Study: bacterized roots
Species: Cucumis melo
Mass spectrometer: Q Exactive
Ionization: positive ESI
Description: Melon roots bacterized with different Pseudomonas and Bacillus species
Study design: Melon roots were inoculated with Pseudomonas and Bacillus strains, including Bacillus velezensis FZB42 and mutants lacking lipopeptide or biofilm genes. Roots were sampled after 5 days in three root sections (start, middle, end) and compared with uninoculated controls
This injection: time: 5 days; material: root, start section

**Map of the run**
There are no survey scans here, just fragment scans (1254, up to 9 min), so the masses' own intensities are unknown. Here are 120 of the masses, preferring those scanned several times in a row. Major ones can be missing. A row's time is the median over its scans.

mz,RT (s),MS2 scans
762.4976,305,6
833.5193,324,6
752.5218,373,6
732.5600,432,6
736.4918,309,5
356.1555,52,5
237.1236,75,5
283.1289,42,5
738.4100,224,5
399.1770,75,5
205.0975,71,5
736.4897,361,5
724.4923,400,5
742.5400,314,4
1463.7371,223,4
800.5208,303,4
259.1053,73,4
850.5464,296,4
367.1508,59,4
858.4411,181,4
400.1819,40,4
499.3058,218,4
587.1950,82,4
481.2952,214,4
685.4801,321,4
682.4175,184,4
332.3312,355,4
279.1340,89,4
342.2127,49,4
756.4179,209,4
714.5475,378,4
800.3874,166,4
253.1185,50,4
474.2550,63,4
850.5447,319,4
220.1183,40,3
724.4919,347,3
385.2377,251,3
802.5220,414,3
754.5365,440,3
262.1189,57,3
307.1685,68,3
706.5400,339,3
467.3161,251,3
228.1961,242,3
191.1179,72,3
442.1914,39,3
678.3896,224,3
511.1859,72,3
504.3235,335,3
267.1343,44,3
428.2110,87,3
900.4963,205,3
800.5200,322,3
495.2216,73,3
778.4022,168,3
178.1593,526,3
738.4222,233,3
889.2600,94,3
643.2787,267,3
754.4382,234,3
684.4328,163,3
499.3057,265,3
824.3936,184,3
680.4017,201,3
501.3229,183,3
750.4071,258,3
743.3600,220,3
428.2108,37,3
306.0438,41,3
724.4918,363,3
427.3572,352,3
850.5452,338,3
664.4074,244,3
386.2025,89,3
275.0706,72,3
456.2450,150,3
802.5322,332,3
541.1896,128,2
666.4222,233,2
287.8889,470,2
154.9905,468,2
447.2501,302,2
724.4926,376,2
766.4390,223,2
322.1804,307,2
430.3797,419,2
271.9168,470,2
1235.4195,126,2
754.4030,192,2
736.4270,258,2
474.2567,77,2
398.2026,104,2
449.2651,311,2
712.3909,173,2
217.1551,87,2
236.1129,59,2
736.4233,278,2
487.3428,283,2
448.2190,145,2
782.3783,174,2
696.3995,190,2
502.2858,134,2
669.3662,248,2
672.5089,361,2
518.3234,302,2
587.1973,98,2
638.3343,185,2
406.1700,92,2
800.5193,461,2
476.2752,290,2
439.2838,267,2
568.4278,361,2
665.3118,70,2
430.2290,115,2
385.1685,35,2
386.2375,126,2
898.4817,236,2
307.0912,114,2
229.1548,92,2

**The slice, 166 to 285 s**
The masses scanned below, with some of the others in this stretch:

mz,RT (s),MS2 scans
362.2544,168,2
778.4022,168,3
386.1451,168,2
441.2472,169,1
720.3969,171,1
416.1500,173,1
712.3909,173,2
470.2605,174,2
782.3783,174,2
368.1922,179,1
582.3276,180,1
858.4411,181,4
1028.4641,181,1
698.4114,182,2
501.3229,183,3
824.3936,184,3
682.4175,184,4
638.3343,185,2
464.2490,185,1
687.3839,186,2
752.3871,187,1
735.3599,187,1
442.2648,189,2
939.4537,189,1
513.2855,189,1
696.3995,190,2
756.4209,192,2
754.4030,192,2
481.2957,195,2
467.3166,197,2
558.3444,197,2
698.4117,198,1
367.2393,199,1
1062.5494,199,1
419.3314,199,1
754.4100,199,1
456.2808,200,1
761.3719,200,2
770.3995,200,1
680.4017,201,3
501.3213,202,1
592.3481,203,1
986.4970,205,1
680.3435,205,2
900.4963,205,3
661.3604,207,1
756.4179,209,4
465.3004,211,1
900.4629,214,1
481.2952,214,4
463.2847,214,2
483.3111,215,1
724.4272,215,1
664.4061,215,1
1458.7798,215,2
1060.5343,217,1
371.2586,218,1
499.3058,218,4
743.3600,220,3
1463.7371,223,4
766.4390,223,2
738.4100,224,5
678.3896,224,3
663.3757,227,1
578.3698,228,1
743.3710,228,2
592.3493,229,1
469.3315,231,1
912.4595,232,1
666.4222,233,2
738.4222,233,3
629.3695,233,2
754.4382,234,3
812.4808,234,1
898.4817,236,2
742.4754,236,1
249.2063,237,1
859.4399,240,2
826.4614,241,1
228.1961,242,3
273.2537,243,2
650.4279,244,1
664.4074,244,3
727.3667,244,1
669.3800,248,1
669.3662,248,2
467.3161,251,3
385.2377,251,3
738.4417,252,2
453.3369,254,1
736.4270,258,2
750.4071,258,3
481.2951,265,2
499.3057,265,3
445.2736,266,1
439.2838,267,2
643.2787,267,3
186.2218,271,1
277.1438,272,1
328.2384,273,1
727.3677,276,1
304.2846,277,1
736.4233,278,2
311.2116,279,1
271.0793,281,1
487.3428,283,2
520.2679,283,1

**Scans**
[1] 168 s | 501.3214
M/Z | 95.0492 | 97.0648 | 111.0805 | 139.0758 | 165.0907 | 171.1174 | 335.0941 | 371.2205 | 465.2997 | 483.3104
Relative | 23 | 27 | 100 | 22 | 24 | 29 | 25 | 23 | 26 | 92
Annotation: The ion is C30H45O6+. Likely class: Steroids and steroid derivatives.
Fragment ions:
- 483.3104 C30H43O5+ loss of H2O
- 465.2997 C30H41O4+ loss of 2 H2O
- 371.2205 C23H31O4+
- 171.1174 C13H15+
- 165.0907 C10H13O2+
- 139.0758 C8H11O2+
- 111.0805 C7H11O+
- 97.0648 C6H9O+
- 95.0492 C6H7O+

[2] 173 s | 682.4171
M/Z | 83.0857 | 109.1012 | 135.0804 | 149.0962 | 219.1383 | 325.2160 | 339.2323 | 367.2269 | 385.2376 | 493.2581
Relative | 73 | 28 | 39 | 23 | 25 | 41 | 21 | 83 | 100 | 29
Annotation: Likely formula C36H56O11 ([M+NH4]+, ion C36H60NO11+). Likely class: Steroids and steroid derivatives.
Fragment ions:
- 385.2376 C24H33O4+
- 367.2269 C24H31O3+
- 339.2323 C23H31O2+
- 325.2160 C22H29O2+
- 219.1383 C14H19O2+
- 149.0962 C10H13O+
- 135.0804 C9H11O+
- 109.1012 C8H13+
- 83.0857 C6H11+

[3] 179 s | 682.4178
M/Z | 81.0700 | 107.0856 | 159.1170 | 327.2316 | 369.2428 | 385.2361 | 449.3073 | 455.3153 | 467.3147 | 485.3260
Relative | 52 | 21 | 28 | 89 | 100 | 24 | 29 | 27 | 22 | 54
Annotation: Likely formula C36H56O11 ([M+NH4]+, ion C36H60NO11+). Likely class: Steroids and steroid derivatives.
Fragment ions:
- 485.3260 C30H45O5+
- 455.3153 C29H43O4+
- 385.2361 C24H33O4+
- 369.2428 C24H33O3+
- 327.2316 C22H31O2+
- 159.1170 C12H15+
- 107.0856 C8H11+
- 81.0700 C6H9+

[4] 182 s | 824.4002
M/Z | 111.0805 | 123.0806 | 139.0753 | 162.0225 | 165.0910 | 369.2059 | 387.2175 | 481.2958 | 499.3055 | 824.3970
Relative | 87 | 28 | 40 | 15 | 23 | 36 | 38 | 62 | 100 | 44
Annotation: Tentative composition C40H62N3O13S+.
Fragment ions:
- 824.3970 C40H62N3O13S+ (precursor)
- 165.0910 C10H13O2+
- 162.0225 C5H8NO3S+
- 139.0753 C8H11O2+
- 123.0806 C8H11O+
- 111.0805 C7H11O+

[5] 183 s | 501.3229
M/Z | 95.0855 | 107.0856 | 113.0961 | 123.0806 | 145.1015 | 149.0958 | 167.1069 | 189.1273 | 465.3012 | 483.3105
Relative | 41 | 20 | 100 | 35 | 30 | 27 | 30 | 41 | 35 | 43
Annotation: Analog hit: Cucurbitacin D | CC(C)(O)C=CC(=O)C(C)(O)C1C(O)CC2(C)C3CC=C4C(CC(O)C(=O)C4(C)C)C3(C)C(=O)CC12C | [M+H-H2O]+ | delta +2.0157 | +H2. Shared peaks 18, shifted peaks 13. Ion formula C30H45O6+. The scaffold is a hypothesis.
Fragment ions:
- 483.3105 C30H43O5+ loss of H2O
- 465.3012 C30H41O4+ loss of 2 H2O
- 189.1273 C13H17O+
- 167.1069 C10H15O2+
- 149.0958 C10H13O+
- 145.1015 C11H13+
- 123.0806 C8H11O+
- 113.0961 C7H13O+
- 107.0856 C8H11+
- 95.0855 C7H11+

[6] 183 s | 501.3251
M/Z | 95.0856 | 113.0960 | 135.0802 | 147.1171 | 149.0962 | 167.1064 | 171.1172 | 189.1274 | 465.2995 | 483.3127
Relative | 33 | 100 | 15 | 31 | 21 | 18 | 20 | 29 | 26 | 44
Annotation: Formula candidates: C27H49O6S+, score 0.69; C30H46ClN2O2+, score 0.11. Under C27H49O6S+: assigned ions: 483.3127 C27H47O5S+, 189.1274 C13H17O+, 171.1172 C13H15+, 167.1064 C10H15O2+, 149.0962 C10H13O+, 147.1171 C11H15+, 135.0802 C9H11O+, 113.0960 C7H13O+, 95.0856 C7H11+. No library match.

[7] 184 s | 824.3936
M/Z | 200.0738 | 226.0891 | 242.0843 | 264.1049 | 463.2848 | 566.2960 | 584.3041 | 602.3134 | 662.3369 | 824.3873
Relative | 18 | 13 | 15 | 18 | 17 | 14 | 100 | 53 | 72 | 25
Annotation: Tentative composition C41H62NO14S+.
Fragment ions:
- 824.3873 C41H62NO14S+ (precursor)
- 662.3369 C35H52NO9S+
- 602.3134 C33H48NO7S+
- 584.3041 C33H46NO6S+
- 463.2848 C30H39O4+
- 264.1049 C14H18NO2S+
- 242.0843 C11H16NO3S+
- 226.0891 C11H16NO2S+
- 200.0738 C9H14NO2S+

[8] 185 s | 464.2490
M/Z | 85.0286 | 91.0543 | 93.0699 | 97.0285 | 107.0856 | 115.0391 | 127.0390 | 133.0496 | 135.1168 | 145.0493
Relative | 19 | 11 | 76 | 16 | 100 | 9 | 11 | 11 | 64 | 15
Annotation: [M+NH4]+ of C21H34O10; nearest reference C12CC(CC=C1COC1OC(COC3OCC(O)(CO)C3O)C(O)C(O)C1O)C2(C)C, or a close isomer. The isomer [(1S,5R)-6,6-Dimethylbicyclo[3.1.1]hept-2-en-2-yl]methyl 6-O-alpha-L-arabinopyranosyl-beta-D-glucopyranoside (CC1(C)C2CC=C(COC3OC(COC4OCC(O)C(O)C4O)C(O)C(O)C3O)C1C2) fits about as well. Compound class: Lipids and lipid-like molecules / Prenol lipids.
Fragment ions:
- 145.0493 C6H9O4+
- 135.1168 C10H15+
- 133.0496 C5H9O4+
- 127.0390 C6H7O3+
- 115.0391 C5H7O3+
- 107.0856 C8H11+
- 97.0285 C5H5O2+
- 93.0699 C7H9+
- 91.0543 C7H7+
- 85.0286 C4H5O2+

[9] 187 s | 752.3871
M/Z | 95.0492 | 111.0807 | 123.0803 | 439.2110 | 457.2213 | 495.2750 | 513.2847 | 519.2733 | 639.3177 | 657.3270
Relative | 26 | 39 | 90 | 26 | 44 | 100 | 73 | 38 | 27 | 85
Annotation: Likely formula C38H54O14 ([M+NH4]+, ion C38H58NO14+). Likely class: Steroids and steroid derivatives.
Fragment ions:
- 657.3270 C36H49O11+
- 639.3177 C36H47O10+
- 513.2847 C30H41O7+
- 495.2750 C30H39O6+
- 457.2213 C26H33O7+
- 439.2110 C26H31O6+
- 123.0803 C8H11O+
- 111.0807 C7H11O+
- 95.0492 C6H7O+

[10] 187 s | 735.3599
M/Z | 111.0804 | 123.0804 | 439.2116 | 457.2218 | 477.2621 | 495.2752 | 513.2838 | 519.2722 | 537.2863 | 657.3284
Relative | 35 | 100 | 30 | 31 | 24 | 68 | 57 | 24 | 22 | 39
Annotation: Elutes with scan 9, and together they fit one molecule, C38H54O14, as [M+NH4]+ there and [M+H]+ here. The ion is then C38H55O14+.
Structure candidates for C38H54O14 [M+H]+, most likely first:
- Colocynthoside A, CC(=O)OC(C)(C)C=CC(=O)C(C)(O)C1C(O)CC2(C)C3C(O)C=C4C(C=C(OC5OC(CO)C(O)C(O)C5O)C(=O)C4(C)C)C3(C)C(=O)CC12C 0.29
- other 0.71
Fragment ions:
- 657.3284 C36H49O11+ loss of C2H6O3
- 537.2863 C32H41O7+
- 513.2838 C30H41O7+
- 495.2752 C30H39O6+
- 477.2621 C30H37O5+
- 457.2218 C26H33O7+
- 439.2116 C26H31O6+
- 123.0804 C8H11O+
- 111.0804 C7H11O+

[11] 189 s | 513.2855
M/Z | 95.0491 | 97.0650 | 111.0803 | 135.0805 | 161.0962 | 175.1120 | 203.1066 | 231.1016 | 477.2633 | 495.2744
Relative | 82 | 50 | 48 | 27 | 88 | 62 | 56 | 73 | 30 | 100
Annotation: The ion is C30H41O7+. Likely class: Steroids and steroid derivatives.
Fragment ions:
- 495.2744 C30H39O6+ loss of H2O
- 477.2633 C30H37O5+ loss of 2 H2O
- 231.1016 C14H15O3+
- 203.1066 C13H15O2+
- 175.1120 C12H15O+
- 161.0962 C11H13O+
- 135.0805 C9H11O+
- 111.0803 C7H11O+
- 97.0650 C6H9O+
- 95.0491 C6H7O+

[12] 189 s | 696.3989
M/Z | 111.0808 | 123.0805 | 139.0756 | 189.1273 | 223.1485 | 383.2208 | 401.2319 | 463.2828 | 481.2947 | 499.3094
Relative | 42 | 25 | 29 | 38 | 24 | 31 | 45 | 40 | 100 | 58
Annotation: The ion is C36H58NO12+. Likely class: Steroids and steroid derivatives.
Fragment ions:
- 499.3094 C33H41NO3+•
- 401.2319 C24H33O5+
- 383.2208 C24H31O4+
- 223.1485 C17H19+
- 189.1273 C13H17O+
- 139.0756 C8H11O2+
- 123.0805 C8H11O+
- 111.0808 C7H11O+

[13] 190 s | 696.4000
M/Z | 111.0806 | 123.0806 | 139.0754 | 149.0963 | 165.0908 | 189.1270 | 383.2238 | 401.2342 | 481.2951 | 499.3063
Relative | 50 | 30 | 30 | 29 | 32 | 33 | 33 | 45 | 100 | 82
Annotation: The ion is C36H58NO12+. Likely class: Steroids and steroid derivatives.
Fragment ions:
- 499.3063 C30H43O6+
- 189.1270 C13H17O+
- 165.0908 C10H13O2+
- 149.0963 C10H13O+
- 139.0754 C8H11O2+
- 123.0806 C8H11O+
- 111.0806 C7H11O+

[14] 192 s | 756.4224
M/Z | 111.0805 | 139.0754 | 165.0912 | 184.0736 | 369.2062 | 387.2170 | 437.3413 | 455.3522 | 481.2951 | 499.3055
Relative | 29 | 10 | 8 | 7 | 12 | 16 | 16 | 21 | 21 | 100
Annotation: By mass alone: 111.0805 C7H11O+. Formula candidates: C44H58N3O8+, score 0.08. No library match.

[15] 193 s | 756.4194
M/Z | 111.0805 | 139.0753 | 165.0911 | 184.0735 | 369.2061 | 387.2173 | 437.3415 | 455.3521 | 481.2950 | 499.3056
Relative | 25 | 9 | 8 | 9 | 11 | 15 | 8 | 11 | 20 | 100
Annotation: Likely formula C38H58O14 ([M+NH4]+, ion C38H62NO14+). Likely class: Steroids and steroid derivatives.
Structure candidates for C38H58O14 [M+NH4]+, most likely first:
- CC(=O)OC(C)(C)C=CC(=O)C(C)(O)C1C(O)CC2(C)C3C(O)C=C4C(CC(OC5OC(CO)C(O)C(O)C5O)C(O)C4(C)C)C3(C)C(=O)CC12C (in silico) 0.10
- other 0.90
Fragment ions:
- 499.3056 C30H43O6+
- 455.3521 C30H47O3+
- 437.3415 C30H45O2+
- 387.2173 C23H31O5+
- 369.2061 C23H29O4+
- 165.0911 C10H13O2+
- 139.0753 C8H11O2+
- 111.0805 C7H11O+

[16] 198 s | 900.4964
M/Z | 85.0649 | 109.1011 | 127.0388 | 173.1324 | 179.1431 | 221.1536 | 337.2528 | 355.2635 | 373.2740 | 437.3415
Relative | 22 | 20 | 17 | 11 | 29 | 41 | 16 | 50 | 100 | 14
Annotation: Likely formula C45H70O17 ([M+NH4]+, ion C45H74NO17+).
Fragment ions:
- 437.3415 C30H45O2+
- 373.2740 C24H37O3+
- 355.2635 C24H35O2+
- 337.2528 C24H33O+
- 221.1536 C14H21O2+
- 179.1431 C12H19O+
- 173.1324 C13H17+
- 127.0388 C6H7O3+
- 109.1011 C8H13+
- 85.0649 C5H9O+

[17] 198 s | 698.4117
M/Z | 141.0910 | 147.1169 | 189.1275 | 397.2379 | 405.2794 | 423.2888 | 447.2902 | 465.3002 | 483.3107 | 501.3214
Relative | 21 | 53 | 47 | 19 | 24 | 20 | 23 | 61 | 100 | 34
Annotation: The ion is C36H60NO12+.
Fragment ions:
- 501.3214 C30H45O6+
- 189.1275 C13H17O+
- 147.1169 C11H15+
- 141.0910 C8H13O2+

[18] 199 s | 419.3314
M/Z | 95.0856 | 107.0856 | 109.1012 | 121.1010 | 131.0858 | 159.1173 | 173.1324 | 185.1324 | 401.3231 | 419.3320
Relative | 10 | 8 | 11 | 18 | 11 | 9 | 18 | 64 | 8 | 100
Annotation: The ion is C30H43O+. Likely class: Prenol lipids.
Fragment ions:
- 419.3320 C30H43O+ (precursor)
- 185.1324 C14H17+
- 173.1324 C13H17+
- 159.1173 C12H15+
- 131.0858 C10H11+
- 121.1010 C9H13+
- 109.1012 C8H13+
- 107.0856 C8H11+
- 95.0856 C7H11+

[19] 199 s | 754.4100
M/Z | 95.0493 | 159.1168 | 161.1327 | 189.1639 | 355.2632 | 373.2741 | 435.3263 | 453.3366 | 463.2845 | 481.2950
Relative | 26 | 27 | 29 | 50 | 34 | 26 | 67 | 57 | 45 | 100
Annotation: By mass alone: 161.1327 C12H17+, 159.1168 C12H15+, 95.0493 C6H7O+. Formula candidates: C49H56NO6+, score 0.27. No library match.

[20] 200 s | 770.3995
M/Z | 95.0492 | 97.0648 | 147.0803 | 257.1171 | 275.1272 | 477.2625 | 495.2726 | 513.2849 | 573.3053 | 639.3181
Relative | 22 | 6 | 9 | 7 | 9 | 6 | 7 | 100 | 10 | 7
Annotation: Likely formula C38H56O15 ([M+NH4]+, ion C38H60NO15+).
Fragment ions:
- 639.3181 C36H47O10+
- 573.3053 C32H45O9+
- 513.2849 C30H41O7+
- 275.1272 C16H19O4+
- 257.1171 C16H17O3+
- 147.0803 C10H11O+
- 97.0648 C6H9O+
- 95.0492 C6H7O+

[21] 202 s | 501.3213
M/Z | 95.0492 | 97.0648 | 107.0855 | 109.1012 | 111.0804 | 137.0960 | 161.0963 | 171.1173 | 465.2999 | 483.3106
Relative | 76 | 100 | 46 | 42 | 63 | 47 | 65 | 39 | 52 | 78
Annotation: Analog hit: 3-Epi-Isocucurbitacin D | CC(C)(O)C=CC(=O)C(C)(O)C1C(O)CC2(C)C3CC=C4C(CC(=O)C(O)C4(C)C)C3(C)C(=O)CC12C | [M+H-H2O]+ | delta +2.0157 | +H2. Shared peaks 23, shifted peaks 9. Ion formula C30H45O6+. Treat the relationship as a lead only.
Fragment ions:
- 483.3106 C30H43O5+ loss of H2O
- 465.2999 C30H41O4+ loss of 2 H2O
- 171.1173 C13H15+
- 161.0963 C11H13O+
- 137.0960 C9H13O+
- 111.0804 C7H11O+
- 109.1012 C8H13+
- 107.0855 C8H11+
- 97.0648 C6H9O+
- 95.0492 C6H7O+

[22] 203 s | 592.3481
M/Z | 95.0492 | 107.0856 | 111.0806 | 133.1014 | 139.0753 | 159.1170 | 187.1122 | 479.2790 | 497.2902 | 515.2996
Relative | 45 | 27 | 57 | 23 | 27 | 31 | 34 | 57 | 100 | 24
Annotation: Level 3: related to the [M+NH4]+ ion of Cucurbitacin q1, CC(=O)OC(C)(C)C=CC(=O)C(C)(O)C1C(O)CC2(C)C3CC=C4C(CC(O)C(O)C4(C)C)C3(C)C(=O)CC12C, with +O -H2 (+13.9793 Da). (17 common, 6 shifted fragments) Likely C32H46O9, observed as [M+NH4]+. The link is tentative.
Fragment ions:
- 515.2996 C30H43O7+ loss of C2H7NO2
- 497.2902 C30H41O6+
- 479.2790 C30H39O5+
- 187.1122 C13H15O+
- 159.1170 C12H15+
- 139.0753 C8H11O2+
- 133.1014 C10H13+
- 111.0806 C7H11O+
- 107.0856 C8H11+
- 95.0492 C6H7O+

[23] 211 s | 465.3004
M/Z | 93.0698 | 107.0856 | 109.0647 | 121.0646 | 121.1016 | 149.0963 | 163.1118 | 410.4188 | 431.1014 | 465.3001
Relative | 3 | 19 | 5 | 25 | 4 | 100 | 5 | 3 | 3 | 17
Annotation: Tentative composition C30H41O4+. Possibly formed in the source.
Fragment ions:
- 465.3001 C30H41O4+ (precursor)
- 163.1118 C11H15O+
- 149.0963 C10H13O+
- 121.1016 C9H13+
- 121.0646 C8H9O+
- 109.0647 C7H9O+
- 107.0856 C8H11+

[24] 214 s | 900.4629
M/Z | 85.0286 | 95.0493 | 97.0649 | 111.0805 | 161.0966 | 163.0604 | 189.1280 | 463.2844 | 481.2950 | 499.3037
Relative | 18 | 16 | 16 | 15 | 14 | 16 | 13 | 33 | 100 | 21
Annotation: Likely formula C44H66O18 ([M+NH4]+, ion C44H70NO18+). Likely class: Steroids and steroid derivatives.
Structure candidates for C44H66O18 [M+NH4]+, most likely first:
- CC(=O)OC(C)(C)C=CC(=O)C(C)(O)C1C(O)CC2(C)C3CC=C4C(CC(OC5OC(CO)C(O)C(O)C5OC5OC(CO)C(O)C(O)C5O)C(=O)C4(C)C)C3(C)C(=O)CC12C (in silico) 0.06
- CC(=O)OC(C)(C)C=CC(=O)C(C)(O)C1C(O)CC2(C)C3CC=C4C(CC(OC5OC(CO)C(OC6OC(CO)C(O)C(O)C6O)C(O)C5O)C(=O)C4(C)C)C3(C)C(=O)CC12C (in silico) 0.04
- other 0.90
Fragment ions:
- 499.3037 C30H43O6+
- 481.2950 C30H41O5+
- 463.2844 C30H39O4+
- 189.1280 C13H17O+
- 163.0604 C6H11O5+
- 161.0966 C11H13O+
- 111.0805 C7H11O+
- 97.0649 C6H9O+
- 95.0493 C6H7O+
- 85.0286 C4H5O2+

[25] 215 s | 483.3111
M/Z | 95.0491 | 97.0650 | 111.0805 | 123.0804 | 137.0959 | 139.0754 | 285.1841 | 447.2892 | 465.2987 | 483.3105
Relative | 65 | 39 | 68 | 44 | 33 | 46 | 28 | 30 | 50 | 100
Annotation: Level 3: related to the [M+H]+ ion of Cucurbitacin D, CC(C)(O)C=CC(=O)C(C)(O)C1C(O)CC2(C)C3CC=C4C(CC(O)C(=O)C4(C)C)C3(C)C(=O)CC12C, with -H2O2 (-34.0055 Da). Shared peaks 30, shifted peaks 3. That gives C30H42O5 ([M+H]+). Treat the relationship as a lead only.
Fragment ions:
- 483.3105 C30H43O5+ (precursor)
- 465.2987 C30H41O4+ loss of H2O
- 447.2892 C30H39O3+ loss of 2 H2O
- 139.0754 C8H11O2+
- 137.0959 C9H13O+
- 123.0804 C8H11O+
- 111.0805 C7H11O+
- 97.0650 C6H9O+
- 95.0491 C6H7O+

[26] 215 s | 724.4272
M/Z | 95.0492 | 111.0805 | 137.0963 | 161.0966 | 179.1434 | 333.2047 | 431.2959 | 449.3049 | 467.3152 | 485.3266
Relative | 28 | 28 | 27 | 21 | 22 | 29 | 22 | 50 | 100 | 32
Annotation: Likely formula C38H58O12 ([M+NH4]+, ion C38H62NO12+). Likely class: Steroids and steroid derivatives.
Structure candidates for C38H58O12 [M+NH4]+, most likely first:
- CC(=O)OC(C)(C)C=CC(=O)C(C)(O)C1CCC2(C)C3CC=C4C(CC(OC5OC(CO)C(O)C(O)C5O)C(O)C4(C)C)C3(C)C(=O)CC12C 0.07
- CC(=O)OC(C)(C)C=CC(=O)C(C)(O)C1C(O)CC2(C)C3CC=C4C(CC(OC5OC(CO)C(O)C(O)C5O)C(=O)C4(C)C)C3(C)CCC12C (in silico) 0.04
- CC(=O)OC(C)(C)C=CC(=O)C(C)(O)C1C(O)CC2(C)C3CC=C4C(CCC(OC5OC(CO)C(O)C(O)C5O)C4(C)C)C3(C)C(=O)CC12C (in silico) 0.03
- other 0.86
Fragment ions:
- 485.3266 C30H45O5+
- 467.3152 C30H43O4+
- 179.1434 C12H19O+
- 161.0966 C11H13O+
- 137.0963 C9H13O+
- 111.0805 C7H11O+
- 95.0492 C6H7O+

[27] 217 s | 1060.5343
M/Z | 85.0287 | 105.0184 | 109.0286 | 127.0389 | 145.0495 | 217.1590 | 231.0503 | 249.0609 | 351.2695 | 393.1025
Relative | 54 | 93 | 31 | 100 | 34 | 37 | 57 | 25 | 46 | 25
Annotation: Likely formula C51H78O22 ([M+NH4]+, ion C51H82NO22+).
Fragment ions:
- 393.1025 C15H21O12+
- 351.2695 C25H35O+
- 249.0609 C9H13O8+
- 231.0503 C9H11O7+
- 217.1590 C15H21O+
- 145.0495 C6H9O4+
- 127.0389 C6H7O3+
- 109.0286 C6H5O2+
- 105.0184 C3H5O4+
- 85.0287 C4H5O2+

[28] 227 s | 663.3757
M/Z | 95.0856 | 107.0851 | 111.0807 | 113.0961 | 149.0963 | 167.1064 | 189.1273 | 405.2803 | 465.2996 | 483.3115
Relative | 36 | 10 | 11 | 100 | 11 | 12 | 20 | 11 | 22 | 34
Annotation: The ion is C36H55O11+. Likely class: Steroids and steroid derivatives.
Fragment ions:
- 483.3115 C30H43O5+
- 465.2996 C30H41O4+
- 405.2803 C28H37O2+
- 189.1273 C13H17O+
- 167.1064 C10H15O2+
- 149.0963 C10H13O+
- 113.0961 C7H13O+
- 111.0807 C7H11O+
- 107.0851 C8H11+
- 95.0856 C7H11+

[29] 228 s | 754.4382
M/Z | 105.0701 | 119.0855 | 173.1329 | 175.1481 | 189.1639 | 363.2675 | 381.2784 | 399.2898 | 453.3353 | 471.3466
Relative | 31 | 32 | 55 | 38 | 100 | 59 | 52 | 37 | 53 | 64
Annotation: Likely formula C39H60O13 ([M+NH4]+, ion C39H64NO13+).
Fragment ions:
- 471.3466 C30H47O4+
- 453.3353 C30H45O3+
- 399.2898 C26H39O3+
- 381.2784 C26H37O2+
- 363.2675 C26H35O+
- 189.1639 C14H21+
- 175.1481 C13H19+
- 173.1329 C13H17+
- 119.0855 C9H11+
- 105.0701 C8H9+

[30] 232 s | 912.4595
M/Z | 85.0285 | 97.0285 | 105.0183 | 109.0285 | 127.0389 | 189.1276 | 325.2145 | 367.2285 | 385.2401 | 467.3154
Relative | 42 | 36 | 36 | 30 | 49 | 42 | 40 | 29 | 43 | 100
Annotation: The ion is C45H70NO18+. Likely class: Steroids and steroid derivatives.
Fragment ions:
- 467.3154 C30H43O4+
- 385.2401 C27H31NO+•
- 367.2285 C27H29N+•
- 189.1276 C13H17O+
- 127.0389 C6H7O3+
- 109.0285 C6H5O2+
- 105.0183 C3H5O4+
- 97.0285 C5H5O2+
- 85.0285 C4H5O2+

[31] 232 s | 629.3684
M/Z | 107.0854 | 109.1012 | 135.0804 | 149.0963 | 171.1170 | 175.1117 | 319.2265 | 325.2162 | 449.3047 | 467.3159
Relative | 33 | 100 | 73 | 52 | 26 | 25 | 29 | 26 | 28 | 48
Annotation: Tentative composition C36H53O9+.
Fragment ions:
- 467.3159 C30H43O4+
- 449.3047 C30H41O3+
- 325.2162 C22H29O2+
- 319.2265 C20H31O3+
- 175.1117 C12H15O+
- 171.1170 C13H15+
- 149.0963 C10H13O+
- 135.0804 C9H11O+
- 109.1012 C8H13+
- 107.0854 C8H11+

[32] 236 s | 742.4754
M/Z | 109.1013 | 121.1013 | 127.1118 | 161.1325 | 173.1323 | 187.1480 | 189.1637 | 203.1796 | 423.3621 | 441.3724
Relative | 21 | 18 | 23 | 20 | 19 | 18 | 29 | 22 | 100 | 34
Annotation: Likely formula C39H64O12 ([M+NH4]+, ion C39H68NO12+).
Fragment ions:
- 441.3724 C30H49O2+
- 423.3621 C30H47O+
- 203.1796 C15H23+
- 189.1637 C14H21+
- 187.1480 C14H19+
- 173.1323 C13H17+
- 161.1325 C12H17+
- 127.1118 C8H15O+
- 121.1013 C9H13+
- 109.1013 C8H13+

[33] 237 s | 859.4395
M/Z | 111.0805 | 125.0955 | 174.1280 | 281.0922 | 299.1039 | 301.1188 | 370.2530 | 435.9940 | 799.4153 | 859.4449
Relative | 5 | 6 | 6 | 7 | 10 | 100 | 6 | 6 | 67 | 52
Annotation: By mass alone: 174.1280 C12H16N+, 111.0805 C7H11O+. Formula: undetermined. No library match.

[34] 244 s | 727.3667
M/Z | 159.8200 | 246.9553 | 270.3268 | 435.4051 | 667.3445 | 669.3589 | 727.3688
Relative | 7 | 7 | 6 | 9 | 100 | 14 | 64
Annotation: The ion is C38H56NaO12+.
Structure candidates for C38H56O12 [M+Na]+, most likely first:
- CC(=O)OC1CC23CC24CCC(OC2OC(CO)C(O)C(O)C2O)C(C)(C)C4CC=C3C2(C)CC3(O)OC(C(=O)C4OC4(C)C)C(C)C3C12C 0.22
- CC(=O)OC1CC23CC24CCC(OC2OC(C(O)CO)C(O)C2O)C(C)(C)C4CC=C3C2(C)C1(C)CC1C(C)C(C(=O)C3OC3(C)C)OC12O 0.03
- other 0.75
Fragment ions:
- 727.3688 C38H56NaO12+ (precursor)
- 669.3589 C36H54NaO10+ loss of C2H2O2
- 667.3445 C36H52NaO10+ loss of C2H4O2

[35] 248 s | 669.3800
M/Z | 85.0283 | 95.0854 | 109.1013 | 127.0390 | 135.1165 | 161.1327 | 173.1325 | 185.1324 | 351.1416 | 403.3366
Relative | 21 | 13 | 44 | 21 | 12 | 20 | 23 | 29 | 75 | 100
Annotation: By mass alone: 173.1325 C13H17+, 161.1327 C12H17+, 135.1165 C10H15+, 127.0390 C6H7O3+, 109.1013 C8H13+, 95.0854 C7H11+, 85.0283 C4H5O2+. Formula: undetermined. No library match.

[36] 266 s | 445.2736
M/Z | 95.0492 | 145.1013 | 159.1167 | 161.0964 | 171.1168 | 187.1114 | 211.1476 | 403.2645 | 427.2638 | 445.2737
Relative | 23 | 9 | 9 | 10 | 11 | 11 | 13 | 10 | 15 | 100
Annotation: Tentative composition C30H37O3+. This ion alone may not settle the call.
Fragment ions:
- 445.2737 C30H37O3+ (precursor)
- 427.2638 C30H35O2+ loss of H2O
- 403.2645 C28H35O2+ loss of C2H2O
- 211.1476 C16H19+
- 187.1114 C13H15O+
- 171.1168 C13H15+
- 161.0964 C11H13O+
- 159.1167 C12H15+
- 145.1013 C11H13+
- 95.0492 C6H7O+

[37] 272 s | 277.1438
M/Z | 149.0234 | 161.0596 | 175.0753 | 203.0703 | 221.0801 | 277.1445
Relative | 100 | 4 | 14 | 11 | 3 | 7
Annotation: Likely formula C16H20O4 ([M+H]+, ion C16H21O4+).
Fragment ions:
- 277.1445 C16H21O4+ (precursor)
- 203.0703 C12H11O3+ loss of C4H10O
- 175.0753 C11H11O2+
- 161.0596 C10H9O2+
- 149.0234 C8H5O3+

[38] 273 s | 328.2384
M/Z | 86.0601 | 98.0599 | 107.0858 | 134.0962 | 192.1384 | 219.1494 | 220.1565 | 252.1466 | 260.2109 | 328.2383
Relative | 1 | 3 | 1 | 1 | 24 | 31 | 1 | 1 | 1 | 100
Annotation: Best formula C20H29N3O as [M+H]+; not identified further.
Fragment ions:
- 328.2383 C20H30N3O+ (precursor)
- 219.1494 C13H19N2O+
- 192.1384 C12H18NO+
- 98.0599 C5H8NO+

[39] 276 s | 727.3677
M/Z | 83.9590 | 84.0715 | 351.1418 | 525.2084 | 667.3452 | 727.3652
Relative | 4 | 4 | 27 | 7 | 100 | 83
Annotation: The ion is C38H56NaO12+.
Structure candidates for C38H56O12 [M+Na]+, most likely first:
- CC(=O)OC1CC23CC24CCC(OC2OC(CO)C(O)C(O)C2O)C(C)(C)C4CC=C3C2(C)CC3(O)OC(C(=O)C4OC4(C)C)C(C)C3C12C 0.24
- CC(=O)OC1CC23CC24CCC(OC2OC(C(O)CO)C(O)C2O)C(C)(C)C4CC=C3C2(C)C1(C)CC1C(C)C(C(=O)C3OC3(C)C)OC12O 0.04
- other 0.72
Fragment ions:
- 727.3652 C38H56NaO12+ (precursor)
- 667.3452 C36H52NaO10+ loss of C2H4O2
- 525.2084 C27H34NaO9+
- 351.1418 C16H24NaO7+

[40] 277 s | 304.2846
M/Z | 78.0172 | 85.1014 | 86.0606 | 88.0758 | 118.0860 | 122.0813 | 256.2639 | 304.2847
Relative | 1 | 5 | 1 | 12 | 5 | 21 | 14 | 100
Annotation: The ion is C17H38NO3+. Likely class: Organonitrogen compounds.
Fragment ions:
- 304.2847 C17H38NO3+ (precursor)
- 256.2639 C16H34NO+ loss of CH4O2
- 122.0813 C4H12NO3+
- 118.0860 C5H12NO2+
- 88.0758 C4H10NO+
- 86.0606 C4H8NO+
- 85.1014 C6H13+

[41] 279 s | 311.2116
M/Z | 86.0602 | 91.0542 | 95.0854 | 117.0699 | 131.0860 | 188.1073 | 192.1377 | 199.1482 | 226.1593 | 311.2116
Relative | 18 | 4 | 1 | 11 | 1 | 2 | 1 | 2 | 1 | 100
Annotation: The ion is C20H27N2O+. Likely class: Benzene and substituted derivatives.
Fragment ions:
- 311.2116 C20H27N2O+ (precursor)
- 226.1593 C16H20N+ loss of C4H7NO
- 199.1482 C15H19+
- 188.1073 C12H14NO+
- 117.0699 C9H9+
- 95.0854 C7H11+
- 91.0542 C7H7+
- 86.0602 C4H8NO+

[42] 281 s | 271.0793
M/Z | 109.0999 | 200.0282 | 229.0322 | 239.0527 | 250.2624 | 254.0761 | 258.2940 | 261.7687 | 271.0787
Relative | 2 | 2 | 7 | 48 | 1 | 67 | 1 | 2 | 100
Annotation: Tentative composition C16H15O2S+.
Fragment ions:
- 271.0787 C16H15O2S+ (precursor)
- 254.0761 C16H14OS+•
- 239.0527 C15H11OS+ loss of CH4O
- 229.0322 C13H9O2S+ loss of C3H6

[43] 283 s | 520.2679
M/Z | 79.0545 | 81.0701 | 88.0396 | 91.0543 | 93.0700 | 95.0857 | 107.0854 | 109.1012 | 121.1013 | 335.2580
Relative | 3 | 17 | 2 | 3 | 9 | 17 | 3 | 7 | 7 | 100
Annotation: The ion is C24H43NO9P+. Likely class: Glycerophospholipids.
Fragment ions:
- 335.2580 C21H35O3+
- 121.1013 C9H13+
- 109.1012 C8H13+
- 95.0857 C7H11+
- 93.0700 C7H9+
- 81.0701 C6H9+

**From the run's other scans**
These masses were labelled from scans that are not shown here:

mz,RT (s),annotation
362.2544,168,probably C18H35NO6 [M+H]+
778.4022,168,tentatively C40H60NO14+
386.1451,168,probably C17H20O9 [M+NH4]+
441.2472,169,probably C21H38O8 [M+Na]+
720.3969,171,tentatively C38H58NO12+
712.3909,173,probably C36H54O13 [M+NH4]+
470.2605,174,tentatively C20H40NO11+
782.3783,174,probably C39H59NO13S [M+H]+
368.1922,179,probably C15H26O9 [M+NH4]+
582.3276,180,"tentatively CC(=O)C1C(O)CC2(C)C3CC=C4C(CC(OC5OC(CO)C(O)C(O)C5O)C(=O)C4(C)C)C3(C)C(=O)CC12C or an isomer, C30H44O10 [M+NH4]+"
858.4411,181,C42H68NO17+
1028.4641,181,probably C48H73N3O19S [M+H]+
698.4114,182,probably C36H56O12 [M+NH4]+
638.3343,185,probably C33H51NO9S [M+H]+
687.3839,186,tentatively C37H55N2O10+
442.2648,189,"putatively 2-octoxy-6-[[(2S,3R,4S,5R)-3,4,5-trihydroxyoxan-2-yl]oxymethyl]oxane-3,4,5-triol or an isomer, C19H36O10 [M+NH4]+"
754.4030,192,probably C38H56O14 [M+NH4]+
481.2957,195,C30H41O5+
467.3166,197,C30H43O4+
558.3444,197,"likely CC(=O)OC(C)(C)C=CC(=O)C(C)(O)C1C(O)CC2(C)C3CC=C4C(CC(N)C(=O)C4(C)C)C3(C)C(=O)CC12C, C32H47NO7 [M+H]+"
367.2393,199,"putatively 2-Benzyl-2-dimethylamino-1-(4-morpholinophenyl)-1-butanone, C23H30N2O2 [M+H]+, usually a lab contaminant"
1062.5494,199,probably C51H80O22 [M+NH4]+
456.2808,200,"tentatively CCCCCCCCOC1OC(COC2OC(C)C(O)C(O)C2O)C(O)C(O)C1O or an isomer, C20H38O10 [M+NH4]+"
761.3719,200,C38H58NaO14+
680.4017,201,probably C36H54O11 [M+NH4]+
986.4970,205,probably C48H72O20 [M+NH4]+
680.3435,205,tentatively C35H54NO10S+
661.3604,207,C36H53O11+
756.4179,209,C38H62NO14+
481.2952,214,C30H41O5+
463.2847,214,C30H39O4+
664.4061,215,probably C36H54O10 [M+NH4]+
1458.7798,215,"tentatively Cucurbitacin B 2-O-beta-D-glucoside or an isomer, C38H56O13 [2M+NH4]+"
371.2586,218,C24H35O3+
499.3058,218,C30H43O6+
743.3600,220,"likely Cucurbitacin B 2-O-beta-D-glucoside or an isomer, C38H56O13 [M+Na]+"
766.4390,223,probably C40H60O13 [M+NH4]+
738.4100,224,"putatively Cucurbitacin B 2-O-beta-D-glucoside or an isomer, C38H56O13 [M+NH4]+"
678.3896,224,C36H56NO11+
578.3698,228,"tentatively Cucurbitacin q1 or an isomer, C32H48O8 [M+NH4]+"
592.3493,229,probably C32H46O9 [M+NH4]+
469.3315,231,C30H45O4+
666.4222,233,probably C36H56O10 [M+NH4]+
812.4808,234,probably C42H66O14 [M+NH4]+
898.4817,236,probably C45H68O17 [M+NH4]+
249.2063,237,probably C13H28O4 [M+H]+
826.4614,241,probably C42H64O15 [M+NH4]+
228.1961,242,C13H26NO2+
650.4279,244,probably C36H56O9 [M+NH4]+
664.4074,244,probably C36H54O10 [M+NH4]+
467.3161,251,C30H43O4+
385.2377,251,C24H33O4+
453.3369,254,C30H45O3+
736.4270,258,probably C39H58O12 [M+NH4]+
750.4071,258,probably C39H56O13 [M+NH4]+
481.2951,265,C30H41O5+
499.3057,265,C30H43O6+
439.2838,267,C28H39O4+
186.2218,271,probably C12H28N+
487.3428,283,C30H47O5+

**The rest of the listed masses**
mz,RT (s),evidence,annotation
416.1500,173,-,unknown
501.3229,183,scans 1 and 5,C30H45O6+
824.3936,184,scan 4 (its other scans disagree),tentatively C40H62N3O13S+
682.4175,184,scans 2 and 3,probably C36H56O11 [M+NH4]+
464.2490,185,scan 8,"tentatively CC1(C)C2CC=C(COC3OC(COC4OCC(O)(CO)C4O)C(O)C(O)C3O)C1C2 or an isomer, C21H34O10 [M+NH4]+"
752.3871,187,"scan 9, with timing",probably [M+NH4]+ of the molecule that gives 735.3599 (C38H54O14)
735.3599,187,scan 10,probably C38H54O14 [M+H]+
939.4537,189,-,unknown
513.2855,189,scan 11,C30H41O7+
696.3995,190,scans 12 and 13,C36H58NO12+
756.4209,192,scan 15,probably C38H58O14 [M+NH4]+
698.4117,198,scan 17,C36H60NO12+
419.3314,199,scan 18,C30H43O+
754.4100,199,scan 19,unknown
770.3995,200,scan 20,probably C38H56O15 [M+NH4]+
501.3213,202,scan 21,C30H45O6+
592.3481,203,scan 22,probably C32H46O9 [M+NH4]+
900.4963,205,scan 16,probably C45H70O17 [M+NH4]+
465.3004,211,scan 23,tentatively C30H41O4+
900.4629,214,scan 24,probably C44H66O18 [M+NH4]+
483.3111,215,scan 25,probably C30H42O5 [M+H]+
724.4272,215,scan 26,probably C38H58O12 [M+NH4]+
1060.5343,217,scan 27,probably C51H78O22 [M+NH4]+
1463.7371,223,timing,probably [2M+Na]+ of the molecule that gives 738.4100 (putatively Cucurbitacin B 2-O-beta-D-glucoside or an isomer)
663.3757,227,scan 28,C36H55O11+
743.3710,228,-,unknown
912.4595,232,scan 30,C45H70NO18+
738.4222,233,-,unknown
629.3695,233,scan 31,tentatively C36H53O9+
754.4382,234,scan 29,probably C39H60O13 [M+NH4]+
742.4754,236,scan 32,probably C39H64O12 [M+NH4]+
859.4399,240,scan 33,unknown
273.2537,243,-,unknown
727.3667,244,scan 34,C38H56NaO12+
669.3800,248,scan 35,unknown
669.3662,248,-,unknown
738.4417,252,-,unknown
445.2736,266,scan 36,tentatively C30H37O3+
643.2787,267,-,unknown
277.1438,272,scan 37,probably C16H20O4 [M+H]+
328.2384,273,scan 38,probably C20H29N3O [M+H]+
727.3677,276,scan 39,C38H56NaO12+
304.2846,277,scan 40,C17H38NO3+
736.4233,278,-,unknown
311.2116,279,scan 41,C20H27N2O+
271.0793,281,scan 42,tentatively C16H15O2S+
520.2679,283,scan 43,C24H43NO9P+

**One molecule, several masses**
- At 187 s, 2 masses probably come from one molecule, C38H54O14: 735.3599 [M+H]+ and 752.3871 [M+NH4]+.
- At 224 s, 2 masses probably come from one molecule, putatively Cucurbitacin B 2-O-beta-D-glucoside or an isomer (C38H56O13): 738.4100 [M+NH4]+ and 1463.7371 [2M+Na]+.